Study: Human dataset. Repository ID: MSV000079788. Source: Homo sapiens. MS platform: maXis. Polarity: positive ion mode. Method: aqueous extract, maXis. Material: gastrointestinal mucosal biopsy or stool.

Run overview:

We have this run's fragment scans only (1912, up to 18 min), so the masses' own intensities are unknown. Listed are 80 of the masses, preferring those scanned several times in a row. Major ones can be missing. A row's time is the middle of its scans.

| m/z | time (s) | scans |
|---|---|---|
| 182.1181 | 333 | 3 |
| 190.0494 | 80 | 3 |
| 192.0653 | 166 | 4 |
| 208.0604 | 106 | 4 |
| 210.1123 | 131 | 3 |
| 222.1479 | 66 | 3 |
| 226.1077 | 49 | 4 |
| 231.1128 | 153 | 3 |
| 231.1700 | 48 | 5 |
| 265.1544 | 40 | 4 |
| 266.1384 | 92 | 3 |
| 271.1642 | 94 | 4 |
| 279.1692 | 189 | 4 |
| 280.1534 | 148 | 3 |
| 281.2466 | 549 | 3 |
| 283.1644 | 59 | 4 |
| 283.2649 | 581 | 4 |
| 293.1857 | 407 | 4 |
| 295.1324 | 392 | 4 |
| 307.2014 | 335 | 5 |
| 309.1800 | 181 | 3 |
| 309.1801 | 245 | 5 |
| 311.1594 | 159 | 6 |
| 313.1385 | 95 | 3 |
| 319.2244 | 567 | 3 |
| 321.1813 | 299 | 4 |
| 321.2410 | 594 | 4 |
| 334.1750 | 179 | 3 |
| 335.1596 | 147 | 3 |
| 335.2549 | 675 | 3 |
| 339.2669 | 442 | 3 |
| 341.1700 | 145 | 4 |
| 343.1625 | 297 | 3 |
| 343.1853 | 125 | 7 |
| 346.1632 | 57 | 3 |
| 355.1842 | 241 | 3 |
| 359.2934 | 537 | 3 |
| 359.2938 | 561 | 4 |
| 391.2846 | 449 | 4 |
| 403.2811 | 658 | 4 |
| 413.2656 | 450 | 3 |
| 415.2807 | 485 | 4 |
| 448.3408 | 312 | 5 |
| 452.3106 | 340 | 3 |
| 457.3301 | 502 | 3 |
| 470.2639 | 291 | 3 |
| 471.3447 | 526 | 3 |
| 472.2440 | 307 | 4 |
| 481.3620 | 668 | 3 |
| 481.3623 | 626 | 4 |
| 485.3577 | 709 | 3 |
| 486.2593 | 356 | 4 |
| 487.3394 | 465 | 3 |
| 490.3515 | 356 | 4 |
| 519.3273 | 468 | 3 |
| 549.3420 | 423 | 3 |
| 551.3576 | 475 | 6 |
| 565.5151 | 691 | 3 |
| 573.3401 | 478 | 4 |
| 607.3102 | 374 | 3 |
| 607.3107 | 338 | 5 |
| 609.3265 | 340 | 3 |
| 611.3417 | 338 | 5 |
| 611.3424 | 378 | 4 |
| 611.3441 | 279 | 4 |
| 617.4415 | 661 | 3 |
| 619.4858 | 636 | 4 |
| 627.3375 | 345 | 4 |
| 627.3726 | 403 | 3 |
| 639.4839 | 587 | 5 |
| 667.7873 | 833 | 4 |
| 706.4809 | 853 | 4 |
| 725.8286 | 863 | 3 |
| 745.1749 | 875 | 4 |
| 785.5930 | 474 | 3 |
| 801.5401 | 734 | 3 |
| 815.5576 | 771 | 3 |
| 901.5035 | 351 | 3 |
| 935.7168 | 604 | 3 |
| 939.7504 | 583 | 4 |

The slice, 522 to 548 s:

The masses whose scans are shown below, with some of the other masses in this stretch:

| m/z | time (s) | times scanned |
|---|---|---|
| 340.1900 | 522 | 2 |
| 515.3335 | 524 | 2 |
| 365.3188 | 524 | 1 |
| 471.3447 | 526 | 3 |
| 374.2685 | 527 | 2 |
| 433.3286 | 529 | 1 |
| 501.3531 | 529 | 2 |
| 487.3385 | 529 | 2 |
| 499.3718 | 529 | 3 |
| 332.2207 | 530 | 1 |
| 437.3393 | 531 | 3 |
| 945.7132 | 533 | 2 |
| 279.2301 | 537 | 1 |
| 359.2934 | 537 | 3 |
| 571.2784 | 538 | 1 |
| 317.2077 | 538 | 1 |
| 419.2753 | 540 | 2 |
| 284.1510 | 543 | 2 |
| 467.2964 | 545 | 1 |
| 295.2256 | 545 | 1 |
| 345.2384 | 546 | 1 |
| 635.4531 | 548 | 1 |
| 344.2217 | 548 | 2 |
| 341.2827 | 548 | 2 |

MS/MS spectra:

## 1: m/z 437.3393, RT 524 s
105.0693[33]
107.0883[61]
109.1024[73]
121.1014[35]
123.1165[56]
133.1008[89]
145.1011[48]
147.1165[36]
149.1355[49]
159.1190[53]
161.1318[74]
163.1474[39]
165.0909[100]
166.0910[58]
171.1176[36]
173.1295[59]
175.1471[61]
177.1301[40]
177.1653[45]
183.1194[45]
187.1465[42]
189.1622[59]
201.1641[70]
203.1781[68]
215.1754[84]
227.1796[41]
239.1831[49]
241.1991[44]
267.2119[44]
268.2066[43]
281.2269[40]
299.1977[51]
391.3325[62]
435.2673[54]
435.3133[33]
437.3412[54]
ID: Ion formula C30H45O2+; adduct and structure open.

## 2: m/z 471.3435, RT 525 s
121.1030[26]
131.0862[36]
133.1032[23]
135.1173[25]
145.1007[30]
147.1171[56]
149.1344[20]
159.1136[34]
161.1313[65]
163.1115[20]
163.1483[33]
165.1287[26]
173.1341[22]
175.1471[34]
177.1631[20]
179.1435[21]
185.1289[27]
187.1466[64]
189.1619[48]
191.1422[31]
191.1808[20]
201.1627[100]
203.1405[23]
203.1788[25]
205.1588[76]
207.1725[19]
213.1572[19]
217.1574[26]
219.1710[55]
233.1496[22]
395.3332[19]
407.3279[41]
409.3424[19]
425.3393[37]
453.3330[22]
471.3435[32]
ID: Ion formula C30H47O4+; adduct and structure open.

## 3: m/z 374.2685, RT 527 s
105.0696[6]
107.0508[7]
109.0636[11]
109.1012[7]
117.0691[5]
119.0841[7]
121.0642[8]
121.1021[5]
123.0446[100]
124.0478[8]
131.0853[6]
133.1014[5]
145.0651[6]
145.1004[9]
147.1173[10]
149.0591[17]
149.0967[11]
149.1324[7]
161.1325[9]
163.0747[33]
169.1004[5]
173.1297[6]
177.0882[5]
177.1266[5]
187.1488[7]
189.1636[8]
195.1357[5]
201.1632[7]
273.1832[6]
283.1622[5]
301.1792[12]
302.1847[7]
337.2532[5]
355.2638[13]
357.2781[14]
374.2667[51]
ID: Ion formula C23H36NO3+; adduct and structure open. A better scan would help confirm this. (p = 0.90).
Fragment ions: 105.0696: C8H9+; 109.1012: C8H13+; 117.0691: C9H9+; 121.0642: C8H9O+; 121.1021: C9H13+; 123.0446: C7H7O2+; 131.0853: C10H11+; 133.1014: C10H13+; 145.0651: C10H9O+; 145.1004: C11H13+; 147.1173: C11H15+; 149.0591: C9H9O2+; 149.0967: C10H13O+; 149.1324: C11H17+; 161.1325: C12H17+; 163.0747: C10H11O2+; 169.1004: C13H13+; 177.1266: C12H17O+; 187.1488: C14H19+; 189.1636: C14H21+; 201.1632: C15H21+; 273.1832: C18H25O2+; 301.1792: C19H25O3+; 374.2667: C23H36NO3+ (precursor)

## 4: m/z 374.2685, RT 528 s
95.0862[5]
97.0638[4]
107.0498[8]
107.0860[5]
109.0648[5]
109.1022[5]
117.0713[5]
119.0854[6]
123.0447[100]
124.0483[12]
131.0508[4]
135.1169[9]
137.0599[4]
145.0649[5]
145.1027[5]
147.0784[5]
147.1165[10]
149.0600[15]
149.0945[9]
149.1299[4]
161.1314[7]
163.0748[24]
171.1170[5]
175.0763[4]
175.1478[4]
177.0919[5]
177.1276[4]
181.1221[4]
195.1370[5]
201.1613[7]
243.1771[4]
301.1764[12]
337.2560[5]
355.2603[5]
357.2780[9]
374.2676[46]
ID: Ion formula C23H36NO3+; adduct and structure open. (p = 1.00).
Fragment ions: 95.0862: C7H11+; 97.0638: C6H9O+; 107.0498: C7H7O+; 107.0860: C8H11+; 109.0648: C7H9O+; 119.0854: C9H11+; 123.0447: C7H7O2+; 135.1169: C10H15+; 137.0599: C8H9O2+; 145.0649: C10H9O+; 147.1165: C11H15+; 149.0600: C9H9O2+; 163.0748: C10H11O2+; 171.1170: C13H15+; 175.0763: C11H11O2+; 175.1478: C13H19+; 177.0919: C11H13O2+; 177.1276: C12H17O+; 181.1221: C11H17O2+; 195.1370: C12H19O2+; 374.2676: C23H36NO3+ (precursor)

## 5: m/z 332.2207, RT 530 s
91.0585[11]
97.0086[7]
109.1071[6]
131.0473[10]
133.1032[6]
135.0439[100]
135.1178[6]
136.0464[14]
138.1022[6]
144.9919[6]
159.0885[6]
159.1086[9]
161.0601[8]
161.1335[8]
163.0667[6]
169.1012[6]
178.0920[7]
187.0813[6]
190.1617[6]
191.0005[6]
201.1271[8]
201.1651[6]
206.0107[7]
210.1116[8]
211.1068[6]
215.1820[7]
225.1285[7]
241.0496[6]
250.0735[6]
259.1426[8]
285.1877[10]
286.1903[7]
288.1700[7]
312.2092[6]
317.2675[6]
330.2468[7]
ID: Best ion formula, uncertain: C20H30NO3+. (p = 0.86).
Fragment ions: 135.0439: C8H7O2+; 161.0601: C10H9O2+; 169.1012: C13H13+; 201.1271: C14H17O+; 210.1116: C11H16NO3+

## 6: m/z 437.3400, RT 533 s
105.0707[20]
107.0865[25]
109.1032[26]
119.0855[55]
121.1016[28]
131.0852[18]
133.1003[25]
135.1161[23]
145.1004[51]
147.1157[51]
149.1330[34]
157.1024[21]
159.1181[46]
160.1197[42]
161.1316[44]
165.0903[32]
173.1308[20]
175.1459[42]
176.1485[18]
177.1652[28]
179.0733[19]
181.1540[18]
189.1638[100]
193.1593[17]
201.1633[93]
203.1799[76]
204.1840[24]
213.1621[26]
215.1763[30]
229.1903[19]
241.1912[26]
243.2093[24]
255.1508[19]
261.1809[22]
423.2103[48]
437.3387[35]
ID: Ion formula C30H45O2+; adduct and structure open.

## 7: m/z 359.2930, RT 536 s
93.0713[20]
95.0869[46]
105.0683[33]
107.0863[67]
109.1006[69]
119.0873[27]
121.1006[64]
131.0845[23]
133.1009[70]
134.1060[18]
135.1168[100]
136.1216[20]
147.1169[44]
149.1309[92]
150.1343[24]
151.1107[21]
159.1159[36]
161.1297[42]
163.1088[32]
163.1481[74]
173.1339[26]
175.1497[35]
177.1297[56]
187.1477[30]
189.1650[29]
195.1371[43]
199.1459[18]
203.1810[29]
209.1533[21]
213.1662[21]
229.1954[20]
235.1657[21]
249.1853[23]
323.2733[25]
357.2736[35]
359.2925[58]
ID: Tentatively Lithocholic acid, CC(CCC(=O)O)C1CCC2C3CCC4CC(O)CCC4(C)C3CCC12C or a related isomer (C24H40O3, [M+H-H2O]+). (p = 0.53).
Possible structures for C24H40O3 [M+H-H2O]+ (probability): Lithocholic acid, CC(CCC(=O)O)C1CCC2C3CCC4CC(O)CCC4(C)C3CCC12C: 0.47; CC(CCC(=O)O)C1CCC2C3CCC4CCCC(O)C4(C)C3CCC12C: 0.04; CC(CCC1CCC2C3CCC4CC(O)CCC4(C)C3CCC12C)C(=O)O: 0.03; not listed: 0.46
Fragment ions: 107.0863: C8H11+; 109.1006: C8H13+; 121.1006: C9H13+; 131.0845: C10H11+; 133.1009: C10H13+; 135.1168: C10H15+; 147.1169: C11H15+; 159.1159: C12H15+; 163.1481: C12H19+; 187.1477: C14H19+; 195.1371: C12H19O2+; 209.1533: C13H21O2+; 229.1954: C17H25+; 249.1853: C16H25O2+; 323.2733: C24H35+; 359.2925: C24H39O2+ (precursor)

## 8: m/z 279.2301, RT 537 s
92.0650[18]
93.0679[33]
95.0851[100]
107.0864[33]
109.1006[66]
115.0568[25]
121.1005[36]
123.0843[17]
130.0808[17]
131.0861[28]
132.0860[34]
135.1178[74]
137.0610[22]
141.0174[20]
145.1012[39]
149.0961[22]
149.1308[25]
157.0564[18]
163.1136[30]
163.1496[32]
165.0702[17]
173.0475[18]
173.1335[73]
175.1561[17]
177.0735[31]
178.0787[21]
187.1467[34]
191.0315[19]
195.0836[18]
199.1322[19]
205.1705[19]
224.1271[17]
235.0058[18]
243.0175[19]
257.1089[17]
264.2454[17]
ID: Best ion formula, uncertain: C18H31O2+. Much of the strong signal is not assigned to this ion.

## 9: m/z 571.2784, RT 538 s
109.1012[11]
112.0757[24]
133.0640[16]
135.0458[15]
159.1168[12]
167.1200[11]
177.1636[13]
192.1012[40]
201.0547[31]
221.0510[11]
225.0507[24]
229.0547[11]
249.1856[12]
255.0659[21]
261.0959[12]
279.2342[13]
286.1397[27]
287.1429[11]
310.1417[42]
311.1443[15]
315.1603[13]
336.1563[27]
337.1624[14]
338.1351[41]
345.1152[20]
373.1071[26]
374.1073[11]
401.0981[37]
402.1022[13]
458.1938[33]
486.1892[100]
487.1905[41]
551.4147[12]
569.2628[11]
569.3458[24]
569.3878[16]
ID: Tentatively O=C(C1C=CC(c2ccc3c(c2)OCO3)C(C=Cc2ccc3c(c2)OCO3)C1C(=O)N1CCCCC1)N1CCCCC1 or a related isomer (C34H38N2O6, [M+H]+). A better scan would help confirm this. (p = 0.51).
Possible structures for C34H38N2O6 [M+H]+ (probability): O=C(C1C=CC(c2ccc3c(c2)OCO3)C(C=Cc2ccc3c(c2)OCO3)C1C(=O)N1CCCCC1)N1CCCCC1: 0.26; O=C(C1C=CC(c2ccc3c(c2)OCO3)C(C(=O)N2CCCCC2)C1C=Cc1ccc2c(c1)OCO2)N1CCCCC1: 0.12; Pipercyclobutanamide A(rel), O=C(C=CC1C(C=Cc2ccc3c(c2)OCO3)C(C(=O)N2CCCCC2)C1c1ccc2c(c1)OCO2)N1CCCCC1: 0.05; O=C(C=CC1C(c2ccc3c(c2)OCO3)C=CC(C(=O)N2CCCCC2)C1c1ccc2c(c1)OCO2)N1CCCCC1: 0.04; O=C(C1C(C=Cc2ccc3c(c2)OCO3)C(C=Cc2ccc3c(c2)OCO3)C1C(=O)N1CCCCC1)N1CCCCC1: 0.03; not listed: 0.50
Fragment ions: 109.1012: C8H13+; 112.0757: C6H10NO+; 133.0640: C9H9O+; 159.1168: C12H15+; 177.1636: C13H21+; 192.1012: C11H14NO2+; 201.0547: C12H9O3+; 225.0507: C9H9N2O5+; 249.1856: C16H25O2+; 255.0659: C15H11O4+; 286.1397: C14H22O6+•; 310.1417: C16H22O6+•; 315.1603: C19H23O4+; 336.1563: C18H24O6+•; 337.1624: C18H25O6+; 373.1071: C23H17O5+; 458.1938: C28H28NO5+; 486.1892: C29H28NO6+

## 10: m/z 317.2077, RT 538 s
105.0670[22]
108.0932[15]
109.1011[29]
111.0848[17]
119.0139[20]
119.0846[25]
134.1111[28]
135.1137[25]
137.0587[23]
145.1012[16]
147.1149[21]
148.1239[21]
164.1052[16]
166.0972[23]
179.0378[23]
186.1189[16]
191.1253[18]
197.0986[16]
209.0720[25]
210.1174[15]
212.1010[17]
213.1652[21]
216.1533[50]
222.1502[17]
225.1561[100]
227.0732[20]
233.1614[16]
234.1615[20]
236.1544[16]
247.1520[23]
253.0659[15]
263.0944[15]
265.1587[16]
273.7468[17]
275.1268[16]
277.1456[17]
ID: Best ion formula, uncertain: C18H30NaO3+. This ion alone may not settle the call. Much of the strong signal is not assigned to this ion.

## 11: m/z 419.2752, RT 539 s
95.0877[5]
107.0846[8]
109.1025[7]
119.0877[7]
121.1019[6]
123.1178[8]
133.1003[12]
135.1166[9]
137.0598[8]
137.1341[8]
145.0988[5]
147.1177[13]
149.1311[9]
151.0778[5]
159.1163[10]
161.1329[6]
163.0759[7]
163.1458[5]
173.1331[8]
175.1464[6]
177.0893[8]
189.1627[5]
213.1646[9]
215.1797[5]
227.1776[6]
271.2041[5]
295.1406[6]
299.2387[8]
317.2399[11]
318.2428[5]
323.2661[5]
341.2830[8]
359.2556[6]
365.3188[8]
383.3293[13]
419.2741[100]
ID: C23H40NaO5+; most likely C23H40O5 as [M+Na]+. No structure assigned. A better scan would help confirm this. (p = 0.72).
Fragment ions: 107.0846: C8H11+; 121.1019: C9H13+; 123.1178: C9H15+; 133.1003: C10H13+; 135.1166: C10H15+; 137.0598: C8H9O2+; 147.1177: C11H15+; 159.1163: C12H15+; 161.1329: C12H17+; 163.0759: C10H11O2+; 173.1331: C13H17+; 177.0893: C9H14NaO2+; 189.1627: C14H21+; 213.1646: C16H21+; 215.1797: C16H23+; 271.2041: C17H28NaO+; 299.2387: C21H31O+; 341.2830: C22H38NaO+; 359.2556: C21H36NaO3+; 419.2741: C23H40NaO5+ (precursor)

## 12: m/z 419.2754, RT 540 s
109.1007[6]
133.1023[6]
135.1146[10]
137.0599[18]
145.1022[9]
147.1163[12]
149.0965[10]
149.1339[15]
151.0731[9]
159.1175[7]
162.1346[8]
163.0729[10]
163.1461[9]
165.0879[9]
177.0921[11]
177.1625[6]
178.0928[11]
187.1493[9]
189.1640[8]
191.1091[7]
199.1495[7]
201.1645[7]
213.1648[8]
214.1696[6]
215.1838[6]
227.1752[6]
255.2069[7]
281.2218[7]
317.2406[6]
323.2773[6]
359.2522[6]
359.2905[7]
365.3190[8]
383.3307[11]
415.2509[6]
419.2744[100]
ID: Best ion formula, uncertain: C23H40NaO5+. A better scan would help confirm this.

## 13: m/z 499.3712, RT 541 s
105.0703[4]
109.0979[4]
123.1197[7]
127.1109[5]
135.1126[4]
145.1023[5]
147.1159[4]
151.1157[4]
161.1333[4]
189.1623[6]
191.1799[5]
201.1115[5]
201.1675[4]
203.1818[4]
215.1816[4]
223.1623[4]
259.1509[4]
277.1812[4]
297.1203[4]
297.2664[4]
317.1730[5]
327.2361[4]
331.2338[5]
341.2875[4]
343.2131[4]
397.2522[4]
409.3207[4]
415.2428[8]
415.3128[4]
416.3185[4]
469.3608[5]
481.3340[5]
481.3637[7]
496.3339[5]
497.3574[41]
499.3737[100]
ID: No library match. Formula candidates: C27H51N2O6+, score 0.30. Neutral losses: H2O to 481.3637, CH2O to 469.3608. By mass alone: 161.1333 C12H17+, 135.1126 C5H15N2O2+, 105.0703 C8H9+.

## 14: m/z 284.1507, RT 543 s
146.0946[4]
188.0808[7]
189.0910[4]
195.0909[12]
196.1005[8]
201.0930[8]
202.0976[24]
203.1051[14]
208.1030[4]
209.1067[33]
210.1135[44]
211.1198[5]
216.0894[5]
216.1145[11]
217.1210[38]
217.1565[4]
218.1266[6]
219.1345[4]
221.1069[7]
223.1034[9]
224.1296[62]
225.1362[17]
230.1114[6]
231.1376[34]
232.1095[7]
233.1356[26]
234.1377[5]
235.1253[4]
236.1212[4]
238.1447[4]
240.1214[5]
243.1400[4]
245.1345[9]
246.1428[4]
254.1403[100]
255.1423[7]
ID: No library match. Formula: undetermined. Neutral losses: CH2O to 254.1403, C2H4O2 to 224.1296.

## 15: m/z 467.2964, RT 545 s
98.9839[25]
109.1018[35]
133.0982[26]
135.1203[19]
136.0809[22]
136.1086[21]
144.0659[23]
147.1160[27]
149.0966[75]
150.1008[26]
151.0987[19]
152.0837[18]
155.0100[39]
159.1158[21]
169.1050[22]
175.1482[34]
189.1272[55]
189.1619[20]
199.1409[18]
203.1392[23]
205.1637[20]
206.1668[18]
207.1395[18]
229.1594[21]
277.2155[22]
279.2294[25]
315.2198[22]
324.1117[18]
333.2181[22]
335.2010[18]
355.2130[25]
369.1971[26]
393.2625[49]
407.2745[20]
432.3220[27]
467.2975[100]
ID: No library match. Formula: undetermined. By mass alone: 149.0966 C10H13O+, 147.1160 C11H15+, 144.0659 C6H10NO3+, 109.1018 C8H13+.

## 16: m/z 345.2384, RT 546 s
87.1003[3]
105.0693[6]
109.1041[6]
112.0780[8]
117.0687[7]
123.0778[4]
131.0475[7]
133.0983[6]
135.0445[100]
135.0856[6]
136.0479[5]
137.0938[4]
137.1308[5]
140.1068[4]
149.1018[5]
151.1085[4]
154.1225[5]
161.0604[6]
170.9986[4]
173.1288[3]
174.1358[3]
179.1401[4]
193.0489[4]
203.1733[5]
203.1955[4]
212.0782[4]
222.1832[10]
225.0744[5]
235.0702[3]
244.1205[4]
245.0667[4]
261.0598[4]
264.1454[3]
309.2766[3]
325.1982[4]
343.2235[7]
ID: Best ion formula, uncertain: C20H34NaO3+. (p = 0.64).
Fragment ions: 105.0693: C8H9+; 131.0475: C7H8NaO+; 135.0445: C8H7O2+; 151.1085: C8H16NaO+

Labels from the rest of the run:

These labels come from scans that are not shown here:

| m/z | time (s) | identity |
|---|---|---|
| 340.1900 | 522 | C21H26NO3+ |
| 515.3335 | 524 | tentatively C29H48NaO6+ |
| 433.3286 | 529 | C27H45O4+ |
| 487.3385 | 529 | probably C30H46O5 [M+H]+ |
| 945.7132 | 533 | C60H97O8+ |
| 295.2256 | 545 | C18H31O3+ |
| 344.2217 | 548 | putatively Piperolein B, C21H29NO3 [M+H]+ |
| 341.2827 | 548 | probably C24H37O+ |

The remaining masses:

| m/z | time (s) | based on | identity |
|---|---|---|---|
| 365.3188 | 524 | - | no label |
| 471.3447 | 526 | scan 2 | probably C30H47O4+ |
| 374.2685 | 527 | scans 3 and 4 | probably C23H36NO3+ |
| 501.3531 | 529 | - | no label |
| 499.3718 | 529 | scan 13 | no label |
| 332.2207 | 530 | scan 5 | tentatively C20H30NO3+ |
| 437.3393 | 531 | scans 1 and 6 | probably C30H45O2+ |
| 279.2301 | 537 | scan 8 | tentatively C18H31O2+ (the spectrum may be mixed) |
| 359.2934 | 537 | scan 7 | tentatively Lithocholic acid or an isomer, C24H40O3 [M+H-H2O]+ |
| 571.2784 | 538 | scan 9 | tentatively O=C(C1C=CC(c2ccc3c(c2)OCO3)C(C=Cc2ccc3c(c2)OCO3)C1C(=O)N1CCCCC1)N1CCCCC1 or an isomer, C34H38N2O6 [M+H]+ |
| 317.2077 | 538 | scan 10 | tentatively C18H30NaO3+ (the spectrum may be mixed) |
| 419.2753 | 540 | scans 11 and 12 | probably C23H40O5 [M+Na]+ |
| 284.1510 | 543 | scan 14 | no label |
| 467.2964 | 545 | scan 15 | no label |
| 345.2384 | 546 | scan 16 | tentatively C20H34NaO3+ |
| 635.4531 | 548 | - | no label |